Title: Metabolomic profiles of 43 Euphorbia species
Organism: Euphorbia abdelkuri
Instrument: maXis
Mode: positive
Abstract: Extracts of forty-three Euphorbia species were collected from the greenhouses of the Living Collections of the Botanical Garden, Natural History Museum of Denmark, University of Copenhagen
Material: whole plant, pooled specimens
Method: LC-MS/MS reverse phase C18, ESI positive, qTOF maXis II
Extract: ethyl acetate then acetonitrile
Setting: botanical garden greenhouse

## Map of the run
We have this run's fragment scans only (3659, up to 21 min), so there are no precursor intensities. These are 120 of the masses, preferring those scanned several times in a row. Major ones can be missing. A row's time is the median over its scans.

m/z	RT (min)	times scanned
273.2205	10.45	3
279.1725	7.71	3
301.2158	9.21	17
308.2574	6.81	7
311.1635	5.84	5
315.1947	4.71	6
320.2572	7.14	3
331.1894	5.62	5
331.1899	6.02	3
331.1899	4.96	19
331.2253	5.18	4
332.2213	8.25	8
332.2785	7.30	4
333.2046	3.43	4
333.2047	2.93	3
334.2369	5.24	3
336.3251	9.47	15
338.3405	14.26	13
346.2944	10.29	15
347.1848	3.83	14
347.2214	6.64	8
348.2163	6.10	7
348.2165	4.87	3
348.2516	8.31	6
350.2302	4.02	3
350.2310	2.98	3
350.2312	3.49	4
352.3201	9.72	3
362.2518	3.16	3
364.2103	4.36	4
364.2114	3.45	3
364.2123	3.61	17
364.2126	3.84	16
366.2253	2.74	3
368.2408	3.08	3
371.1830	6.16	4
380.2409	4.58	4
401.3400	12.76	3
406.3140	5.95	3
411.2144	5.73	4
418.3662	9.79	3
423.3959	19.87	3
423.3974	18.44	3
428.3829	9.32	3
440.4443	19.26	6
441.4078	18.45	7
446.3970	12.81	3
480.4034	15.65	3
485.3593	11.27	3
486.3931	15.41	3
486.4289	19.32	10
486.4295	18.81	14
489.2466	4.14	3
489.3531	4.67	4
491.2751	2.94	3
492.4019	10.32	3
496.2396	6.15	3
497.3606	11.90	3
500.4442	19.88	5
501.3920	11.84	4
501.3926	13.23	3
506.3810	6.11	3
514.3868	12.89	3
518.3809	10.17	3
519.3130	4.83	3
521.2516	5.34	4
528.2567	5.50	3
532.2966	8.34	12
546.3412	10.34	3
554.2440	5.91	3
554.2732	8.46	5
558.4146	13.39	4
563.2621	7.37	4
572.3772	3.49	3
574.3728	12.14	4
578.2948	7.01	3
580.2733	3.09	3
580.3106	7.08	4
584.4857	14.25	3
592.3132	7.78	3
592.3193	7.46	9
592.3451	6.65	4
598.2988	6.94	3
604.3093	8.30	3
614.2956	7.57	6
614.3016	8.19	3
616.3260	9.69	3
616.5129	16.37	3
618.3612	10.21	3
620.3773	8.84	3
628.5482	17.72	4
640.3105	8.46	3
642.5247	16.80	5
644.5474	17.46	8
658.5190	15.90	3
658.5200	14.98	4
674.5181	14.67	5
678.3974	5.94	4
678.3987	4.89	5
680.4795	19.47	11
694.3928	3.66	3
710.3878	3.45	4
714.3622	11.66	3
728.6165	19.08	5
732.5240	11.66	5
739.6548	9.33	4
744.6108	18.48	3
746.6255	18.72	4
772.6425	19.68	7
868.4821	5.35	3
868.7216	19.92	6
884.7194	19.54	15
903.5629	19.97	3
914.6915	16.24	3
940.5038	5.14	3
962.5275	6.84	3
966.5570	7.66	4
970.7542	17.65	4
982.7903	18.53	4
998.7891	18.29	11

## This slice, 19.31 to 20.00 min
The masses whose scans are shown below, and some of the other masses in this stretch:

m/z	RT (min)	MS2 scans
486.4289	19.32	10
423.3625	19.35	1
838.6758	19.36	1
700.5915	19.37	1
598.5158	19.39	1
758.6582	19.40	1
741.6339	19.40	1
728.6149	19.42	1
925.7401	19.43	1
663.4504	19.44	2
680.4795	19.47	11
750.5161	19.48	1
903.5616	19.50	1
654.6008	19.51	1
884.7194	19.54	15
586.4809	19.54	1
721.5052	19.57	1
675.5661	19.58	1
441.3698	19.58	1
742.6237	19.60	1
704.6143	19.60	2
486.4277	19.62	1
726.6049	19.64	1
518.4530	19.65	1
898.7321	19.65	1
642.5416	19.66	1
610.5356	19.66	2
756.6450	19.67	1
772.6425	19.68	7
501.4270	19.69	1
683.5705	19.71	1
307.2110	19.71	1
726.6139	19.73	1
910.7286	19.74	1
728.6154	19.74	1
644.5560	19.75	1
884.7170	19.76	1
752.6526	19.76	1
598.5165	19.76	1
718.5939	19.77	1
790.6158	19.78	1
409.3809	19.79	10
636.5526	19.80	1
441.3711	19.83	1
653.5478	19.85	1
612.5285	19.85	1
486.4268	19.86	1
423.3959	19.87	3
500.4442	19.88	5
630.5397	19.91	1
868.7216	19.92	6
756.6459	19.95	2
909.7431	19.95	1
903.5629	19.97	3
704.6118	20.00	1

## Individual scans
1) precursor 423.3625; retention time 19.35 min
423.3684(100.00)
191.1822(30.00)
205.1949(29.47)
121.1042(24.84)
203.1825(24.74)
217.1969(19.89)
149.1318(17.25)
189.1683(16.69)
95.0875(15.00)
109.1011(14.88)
Low-mass fragments fit 109.1011 C8H13+. No confident formula. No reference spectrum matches.

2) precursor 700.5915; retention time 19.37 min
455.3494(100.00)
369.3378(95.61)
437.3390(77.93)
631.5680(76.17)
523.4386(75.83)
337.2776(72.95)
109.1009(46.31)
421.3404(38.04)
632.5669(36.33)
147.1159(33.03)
Low-mass fragments fit 147.1159 C11H15+, 109.1009 C8H13+. No confident formula. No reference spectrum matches.

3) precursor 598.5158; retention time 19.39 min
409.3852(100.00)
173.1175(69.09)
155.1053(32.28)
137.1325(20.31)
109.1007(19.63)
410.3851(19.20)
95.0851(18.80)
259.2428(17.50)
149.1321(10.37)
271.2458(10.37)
Low-mass fragments fit 109.1007 C8H13+, 95.0851 C7H11+. No confident formula. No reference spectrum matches.

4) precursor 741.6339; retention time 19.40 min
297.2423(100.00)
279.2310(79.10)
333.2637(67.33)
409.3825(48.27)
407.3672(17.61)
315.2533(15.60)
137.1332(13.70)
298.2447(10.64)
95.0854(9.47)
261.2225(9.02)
Low-mass fragments fit 95.0854 C7H11+. No confident formula. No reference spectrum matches.

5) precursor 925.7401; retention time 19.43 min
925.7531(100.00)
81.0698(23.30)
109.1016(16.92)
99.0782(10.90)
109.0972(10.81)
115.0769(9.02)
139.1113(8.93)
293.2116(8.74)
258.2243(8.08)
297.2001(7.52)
Low-mass fragments fit 139.1113 C9H15O+, 81.0698 C6H9+. No confident formula. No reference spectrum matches.

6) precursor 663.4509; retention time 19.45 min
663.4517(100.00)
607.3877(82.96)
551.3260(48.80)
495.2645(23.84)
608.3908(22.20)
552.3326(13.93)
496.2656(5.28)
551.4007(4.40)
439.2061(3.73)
Tris(2,4-di-tert-butylphenyl)phosphate, C42H63O4P, [M+H]+, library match (level 2). SMILES CC(C)(C)c1ccc(OP(=O)(Oc2ccc(C(C)(C)C)cc2C(C)(C)C)Oc2ccc(C(C)(C)C)cc2C(C)(C)C)c(C(C)(C)C)c1.
Assigned peaks:
495.2645 C30H40O4P+ (loss of C12H24)
551.3260 C34H48O4P+ (loss of C8H16)
552.3326 C34H49O4P+•
607.3877 C38H56O4P+ (loss of C4H8)
663.4517 C42H64O4P+ precursor

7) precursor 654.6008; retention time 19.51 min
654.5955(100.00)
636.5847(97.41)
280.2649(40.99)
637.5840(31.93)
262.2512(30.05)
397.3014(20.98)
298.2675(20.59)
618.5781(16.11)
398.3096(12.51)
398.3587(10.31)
Best ion formula, uncertain: C40H80NO5+.

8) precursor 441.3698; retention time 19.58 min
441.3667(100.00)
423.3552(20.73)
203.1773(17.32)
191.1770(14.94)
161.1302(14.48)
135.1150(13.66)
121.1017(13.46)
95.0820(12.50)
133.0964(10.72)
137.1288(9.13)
Low-mass fragments fit 133.0964 C5H13N2O2+. No confident formula. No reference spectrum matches.

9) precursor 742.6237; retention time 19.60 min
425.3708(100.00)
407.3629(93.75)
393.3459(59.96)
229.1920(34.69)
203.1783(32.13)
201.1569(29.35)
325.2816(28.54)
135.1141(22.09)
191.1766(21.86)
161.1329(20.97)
No confident formula. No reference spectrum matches.

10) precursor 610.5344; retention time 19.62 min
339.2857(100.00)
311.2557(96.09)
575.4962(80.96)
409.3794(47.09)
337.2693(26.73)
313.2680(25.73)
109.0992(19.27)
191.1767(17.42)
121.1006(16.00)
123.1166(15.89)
The fragments point to diacylglycerol: DG 16:1_18:1, C37H68O5, [M+NH4]+.
Assigned peaks:
123.1166 C9H15+
311.2557 C19H35O3+
339.2857 C21H39O3+

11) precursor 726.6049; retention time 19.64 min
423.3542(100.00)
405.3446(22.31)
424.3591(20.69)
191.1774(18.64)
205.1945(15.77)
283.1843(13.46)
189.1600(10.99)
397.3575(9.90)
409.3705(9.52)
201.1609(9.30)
No confident formula. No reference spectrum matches.

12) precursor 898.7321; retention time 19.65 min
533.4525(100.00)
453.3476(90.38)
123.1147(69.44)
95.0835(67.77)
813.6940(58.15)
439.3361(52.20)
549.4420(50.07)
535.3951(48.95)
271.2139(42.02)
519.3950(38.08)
No confident formula. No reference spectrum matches.

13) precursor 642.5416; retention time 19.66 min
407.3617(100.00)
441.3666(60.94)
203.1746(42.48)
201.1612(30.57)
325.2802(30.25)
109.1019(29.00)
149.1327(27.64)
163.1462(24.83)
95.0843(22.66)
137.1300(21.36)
Best ion formula, uncertain: C41H72NO4+. Some main peaks are unassigned, so the spectrum may be mixed.

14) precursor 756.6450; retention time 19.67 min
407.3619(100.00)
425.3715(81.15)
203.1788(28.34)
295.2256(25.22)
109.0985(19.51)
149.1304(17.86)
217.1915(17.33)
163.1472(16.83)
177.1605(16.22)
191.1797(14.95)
Low-mass fragments fit 163.1472 C12H19+. No confident formula. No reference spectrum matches.

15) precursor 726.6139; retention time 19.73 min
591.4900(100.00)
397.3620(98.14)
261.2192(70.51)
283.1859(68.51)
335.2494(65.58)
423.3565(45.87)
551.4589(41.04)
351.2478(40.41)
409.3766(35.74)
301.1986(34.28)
No confident formula. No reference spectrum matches.

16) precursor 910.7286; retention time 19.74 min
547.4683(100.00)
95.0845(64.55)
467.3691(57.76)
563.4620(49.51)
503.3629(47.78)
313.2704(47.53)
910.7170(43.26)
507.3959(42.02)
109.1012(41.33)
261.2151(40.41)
Low-mass fragments fit 109.1012 C8H13+, 95.0845 C7H11+. No confident formula. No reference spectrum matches.

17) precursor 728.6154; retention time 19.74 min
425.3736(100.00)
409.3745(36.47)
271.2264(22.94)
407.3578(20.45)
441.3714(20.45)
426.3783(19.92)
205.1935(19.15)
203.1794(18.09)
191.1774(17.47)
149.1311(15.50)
Ion formula C46H82NO5+; adduct and structure open. Estimated probability 0.92.
Assigned peaks:
205.1935 C15H25+
271.2264 C19H29N+•
425.3736 C30H49O+
441.3714 C30H49O2+

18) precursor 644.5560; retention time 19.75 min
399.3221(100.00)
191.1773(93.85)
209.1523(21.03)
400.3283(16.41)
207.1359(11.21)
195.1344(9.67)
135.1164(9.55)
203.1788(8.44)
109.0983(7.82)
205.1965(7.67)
Ion C41H74NO4+, likely [M+NH4]+ of C41H70O4; structure open. Estimated probability 0.81.
Assigned peaks:
135.1164 C10H15+
203.1788 C15H23+
207.1359 C13H19O2+
209.1523 C13H21O2+
399.3221 C27H43O2+

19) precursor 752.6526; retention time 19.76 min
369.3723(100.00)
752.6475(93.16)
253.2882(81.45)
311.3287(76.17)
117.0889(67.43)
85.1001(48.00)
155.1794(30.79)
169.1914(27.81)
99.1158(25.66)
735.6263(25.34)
Neutral losses: NH3 to 735.6263. Low-mass fragments fit 99.1158 C7H15+, 85.1001 C6H13+. No confident formula. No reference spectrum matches.

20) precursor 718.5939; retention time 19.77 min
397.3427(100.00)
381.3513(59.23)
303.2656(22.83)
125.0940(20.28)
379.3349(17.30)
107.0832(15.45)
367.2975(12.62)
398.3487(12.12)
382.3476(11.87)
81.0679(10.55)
Ion formula C44H80NO6+; adduct and structure open. Estimated probability 0.92.
Assigned peaks:
303.2656 C21H35O+
367.2975 C26H39O+
379.3349 C28H43+
397.3427 C28H45O+

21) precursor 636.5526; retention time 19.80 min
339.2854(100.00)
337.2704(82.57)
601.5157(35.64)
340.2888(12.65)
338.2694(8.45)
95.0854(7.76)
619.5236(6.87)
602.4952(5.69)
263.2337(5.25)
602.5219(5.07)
DG 18:1_18:2, C39H70O5, [M+NH4]+; diacylglycerol by its class-specific fragments.
Assigned peaks:
95.0854 C7H11+
337.2704 C21H37O3+
601.5157 C39H69O4+ (loss of H2O + NH3)
619.5236 C39H71O5+ (loss of NH3)

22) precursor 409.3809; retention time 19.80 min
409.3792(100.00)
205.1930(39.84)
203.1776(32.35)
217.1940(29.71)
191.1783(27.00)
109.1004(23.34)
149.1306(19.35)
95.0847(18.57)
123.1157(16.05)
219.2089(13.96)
Ion formula C30H49+; adduct and structure open. Estimated probability 1.00.
Assigned peaks:
95.0847 C7H11+
109.1004 C8H13+
123.1157 C9H15+
203.1776 C15H23+
205.1930 C15H25+
217.1940 C16H25+ (loss of C14H24)
219.2089 C16H27+ (loss of C14H22)
409.3792 C30H49+ precursor

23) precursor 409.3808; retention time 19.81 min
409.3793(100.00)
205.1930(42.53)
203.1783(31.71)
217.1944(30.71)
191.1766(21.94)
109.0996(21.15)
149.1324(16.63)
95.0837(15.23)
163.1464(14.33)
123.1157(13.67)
Ion formula C30H49+; adduct and structure open. Estimated probability 1.00.
Assigned peaks:
109.0996 C8H13+
123.1157 C9H15+
163.1464 C12H19+
203.1783 C15H23+
205.1930 C15H25+
217.1944 C16H25+ (loss of C14H24)
409.3793 C30H49+ precursor

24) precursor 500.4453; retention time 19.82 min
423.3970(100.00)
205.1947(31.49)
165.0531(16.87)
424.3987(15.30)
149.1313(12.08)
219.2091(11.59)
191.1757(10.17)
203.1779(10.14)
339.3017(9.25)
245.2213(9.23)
Ion C33H58NO2+, likely [M+NH4]+ of C33H54O2; structure open. Estimated probability 0.93.
Assigned peaks:
203.1779 C15H23+
205.1947 C15H25+
219.2091 C16H27+
339.3017 C25H39+ (loss of C8H19NO2)
423.3970 C31H51+ (loss of C2H7NO2)

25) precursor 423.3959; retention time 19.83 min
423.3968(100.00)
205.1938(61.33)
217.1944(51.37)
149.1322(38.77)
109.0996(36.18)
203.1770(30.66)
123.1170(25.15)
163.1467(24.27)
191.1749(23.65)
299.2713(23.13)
Best ion formula, uncertain: C31H51+. Estimated probability 0.80.
Assigned peaks:
109.0996 C8H13+
123.1170 C9H15+
163.1467 C12H19+
205.1938 C15H25+
217.1944 C16H25+
299.2713 C22H35+ (loss of C9H16)
423.3968 C31H51+ precursor

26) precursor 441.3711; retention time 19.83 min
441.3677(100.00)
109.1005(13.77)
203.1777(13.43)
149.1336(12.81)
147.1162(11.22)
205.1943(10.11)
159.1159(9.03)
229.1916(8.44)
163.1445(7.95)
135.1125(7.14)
Ion formula C30H49O2+; adduct and structure open.

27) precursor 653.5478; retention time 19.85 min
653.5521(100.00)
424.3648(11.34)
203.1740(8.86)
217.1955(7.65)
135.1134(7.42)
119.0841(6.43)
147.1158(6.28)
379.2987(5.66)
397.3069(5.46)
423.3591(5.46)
Low-mass fragments fit 147.1158 C11H15+, 119.0841 C9H11+. No confident formula. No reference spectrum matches.

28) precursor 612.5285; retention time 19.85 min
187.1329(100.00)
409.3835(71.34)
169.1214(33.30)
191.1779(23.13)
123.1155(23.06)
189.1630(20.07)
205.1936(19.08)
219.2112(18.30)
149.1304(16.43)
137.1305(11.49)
Low-mass fragments fit 169.1214 C10H17O2+, 123.1155 C9H15+. No confident formula. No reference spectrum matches.

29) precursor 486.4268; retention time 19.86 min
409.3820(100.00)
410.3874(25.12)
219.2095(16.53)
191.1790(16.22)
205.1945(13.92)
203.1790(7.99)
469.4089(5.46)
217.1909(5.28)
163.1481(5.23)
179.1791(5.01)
Ion C32H56NO2+, likely [M+NH4]+ of C32H52O2; structure open. Estimated probability 0.93. Likely class: Prenol lipids.
Structure candidates for C32H52O2 [M+NH4]+, most likely first:
lupeol acetate, C=C(C)C1CCC2(C)CCC3(C)C(CCC4C5(C)CCC(OC(C)=O)C(C)(C)C5CCC43C)C12 0.19
taraxasterol acetate, C=C1CCC2(C)CCC3(C)C(CCC4C5(C)CCC(OC(C)=O)C(C)(C)C5CCC43C)C2C1C 0.12
Germanicol acetate, CC(=O)OC1CCC2(C)C(CCC3(C)C2CCC2C4=CC(C)(C)CCC4(C)CCC23C)C1(C)C 0.09
none of these 0.60
Assigned peaks:
179.1791 C13H23+
203.1790 C15H23+
205.1945 C15H25+
219.2095 C16H27+
409.3820 C30H49+ (loss of C2H7NO2)

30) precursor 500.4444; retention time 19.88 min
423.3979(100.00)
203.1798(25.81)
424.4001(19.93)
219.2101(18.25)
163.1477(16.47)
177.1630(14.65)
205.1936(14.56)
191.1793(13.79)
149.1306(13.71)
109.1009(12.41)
Low-mass fragments fit 163.1477 C12H19+, 109.1009 C8H13+. No confident formula. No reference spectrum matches.

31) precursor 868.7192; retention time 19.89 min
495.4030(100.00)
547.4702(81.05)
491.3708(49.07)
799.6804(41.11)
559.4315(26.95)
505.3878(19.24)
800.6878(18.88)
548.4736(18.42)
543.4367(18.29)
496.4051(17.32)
No confident formula. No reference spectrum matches.

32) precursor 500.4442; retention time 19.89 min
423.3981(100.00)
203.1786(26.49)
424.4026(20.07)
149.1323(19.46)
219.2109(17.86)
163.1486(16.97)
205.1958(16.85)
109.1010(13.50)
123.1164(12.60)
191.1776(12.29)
Low-mass fragments fit 123.1164 C9H15+, 109.1010 C8H13+. No confident formula. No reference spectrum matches.

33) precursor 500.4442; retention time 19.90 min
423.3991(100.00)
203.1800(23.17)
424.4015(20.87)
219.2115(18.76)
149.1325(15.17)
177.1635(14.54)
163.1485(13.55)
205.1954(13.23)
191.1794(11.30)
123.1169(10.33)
No confident formula. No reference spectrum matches.

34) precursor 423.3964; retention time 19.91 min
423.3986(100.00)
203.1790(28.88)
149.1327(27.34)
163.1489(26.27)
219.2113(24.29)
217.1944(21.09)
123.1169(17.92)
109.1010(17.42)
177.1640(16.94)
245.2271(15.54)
Low-mass fragments fit 109.1010 C8H13+. No confident formula. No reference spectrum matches.

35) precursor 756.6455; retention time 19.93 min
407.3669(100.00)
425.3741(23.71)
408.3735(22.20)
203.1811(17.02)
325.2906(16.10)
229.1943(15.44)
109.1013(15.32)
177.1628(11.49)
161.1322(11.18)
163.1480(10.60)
Ion C48H86NO5+, likely [M+NH4]+ of C48H82O5; structure open.

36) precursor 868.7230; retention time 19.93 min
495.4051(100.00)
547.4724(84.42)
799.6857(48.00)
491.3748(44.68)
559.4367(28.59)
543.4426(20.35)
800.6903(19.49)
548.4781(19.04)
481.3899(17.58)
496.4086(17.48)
No confident formula. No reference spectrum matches.

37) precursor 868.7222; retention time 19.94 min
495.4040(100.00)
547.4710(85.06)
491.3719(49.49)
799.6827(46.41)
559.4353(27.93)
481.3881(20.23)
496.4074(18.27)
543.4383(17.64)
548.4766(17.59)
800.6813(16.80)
No confident formula. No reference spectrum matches.

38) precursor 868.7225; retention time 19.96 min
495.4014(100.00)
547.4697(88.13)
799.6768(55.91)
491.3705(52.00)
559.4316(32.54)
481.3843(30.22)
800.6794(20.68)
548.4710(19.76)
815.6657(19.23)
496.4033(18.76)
No confident formula. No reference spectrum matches.

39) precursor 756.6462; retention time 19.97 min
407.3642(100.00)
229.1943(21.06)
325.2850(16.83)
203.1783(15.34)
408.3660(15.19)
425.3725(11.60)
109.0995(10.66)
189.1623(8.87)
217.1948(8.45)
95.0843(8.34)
Ion C48H86NO5+, likely [M+NH4]+ of C48H82O5; structure open. Estimated probability 0.81.
Assigned peaks:
95.0843 C7H11+
109.0995 C8H13+
189.1623 C14H21+
203.1783 C15H23+
229.1943 C17H25+
407.3642 C30H47+

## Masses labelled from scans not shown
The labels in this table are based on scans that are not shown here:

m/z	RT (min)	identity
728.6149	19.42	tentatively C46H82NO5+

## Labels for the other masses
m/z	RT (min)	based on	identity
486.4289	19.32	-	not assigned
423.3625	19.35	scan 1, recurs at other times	not assigned (perhaps background, or a peak's tail)
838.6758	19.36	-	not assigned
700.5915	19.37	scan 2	not assigned
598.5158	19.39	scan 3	not assigned
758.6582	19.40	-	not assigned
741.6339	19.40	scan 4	not assigned
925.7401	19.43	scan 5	not assigned
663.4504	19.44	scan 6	putatively Tris(2,4-di-tert-butylphenyl)phosphate, C42H63O4P [M+H]+, usually a lab contaminant
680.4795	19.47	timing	probably [M+NH4]+ of the molecule that gives 663.4504 (putatively Tris(2,4-di-tert-butylphenyl)phosphate), usually a lab contaminant
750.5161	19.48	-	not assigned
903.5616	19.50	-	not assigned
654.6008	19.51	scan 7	tentatively C40H80NO5+
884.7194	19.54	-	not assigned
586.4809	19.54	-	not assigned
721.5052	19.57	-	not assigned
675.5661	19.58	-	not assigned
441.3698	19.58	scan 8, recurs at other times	not assigned (perhaps background, or a peak's tail)
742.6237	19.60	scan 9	not assigned
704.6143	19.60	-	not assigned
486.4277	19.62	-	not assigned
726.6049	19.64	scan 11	not assigned
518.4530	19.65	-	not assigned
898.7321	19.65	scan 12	not assigned
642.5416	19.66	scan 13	tentatively C41H72NO4+ (the spectrum may be mixed)
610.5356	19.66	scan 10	DG 16:1_18:1, C37H68O5 [M+NH4]+
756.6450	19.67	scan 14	not assigned
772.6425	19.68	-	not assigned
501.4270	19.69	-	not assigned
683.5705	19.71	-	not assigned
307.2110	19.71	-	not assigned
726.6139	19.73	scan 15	not assigned
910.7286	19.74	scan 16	not assigned
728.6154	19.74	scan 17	C46H82NO5+
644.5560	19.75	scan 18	probably C41H70O4 [M+NH4]+
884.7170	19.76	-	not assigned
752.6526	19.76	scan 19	not assigned
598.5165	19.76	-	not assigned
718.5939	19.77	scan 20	C44H80NO6+
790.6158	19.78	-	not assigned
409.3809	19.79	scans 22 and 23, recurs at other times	C30H49+ (perhaps background, or a peak's tail)
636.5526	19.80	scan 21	DG 18:1_18:2, C39H70O5 [M+NH4]+
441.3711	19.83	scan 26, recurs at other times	probably C30H49O2+ (perhaps background, or a peak's tail)
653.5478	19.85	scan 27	not assigned
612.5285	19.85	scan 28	not assigned
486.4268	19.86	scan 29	probably C32H52O2 [M+NH4]+
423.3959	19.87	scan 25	tentatively C31H51+
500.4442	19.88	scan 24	probably C33H54O2 [M+NH4]+
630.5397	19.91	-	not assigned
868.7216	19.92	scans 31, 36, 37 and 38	not assigned
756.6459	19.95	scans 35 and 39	probably C48H82O5 [M+NH4]+
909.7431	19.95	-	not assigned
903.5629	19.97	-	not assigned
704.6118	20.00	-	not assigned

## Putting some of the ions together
- At 19.44 min, 2 masses probably come from one molecule, putatively Tris(2,4-di-tert-butylphenyl)phosphate (C42H63O4P), usually a lab contaminant: 663.4504 [M+H]+ and 680.4795 [M+NH4]+.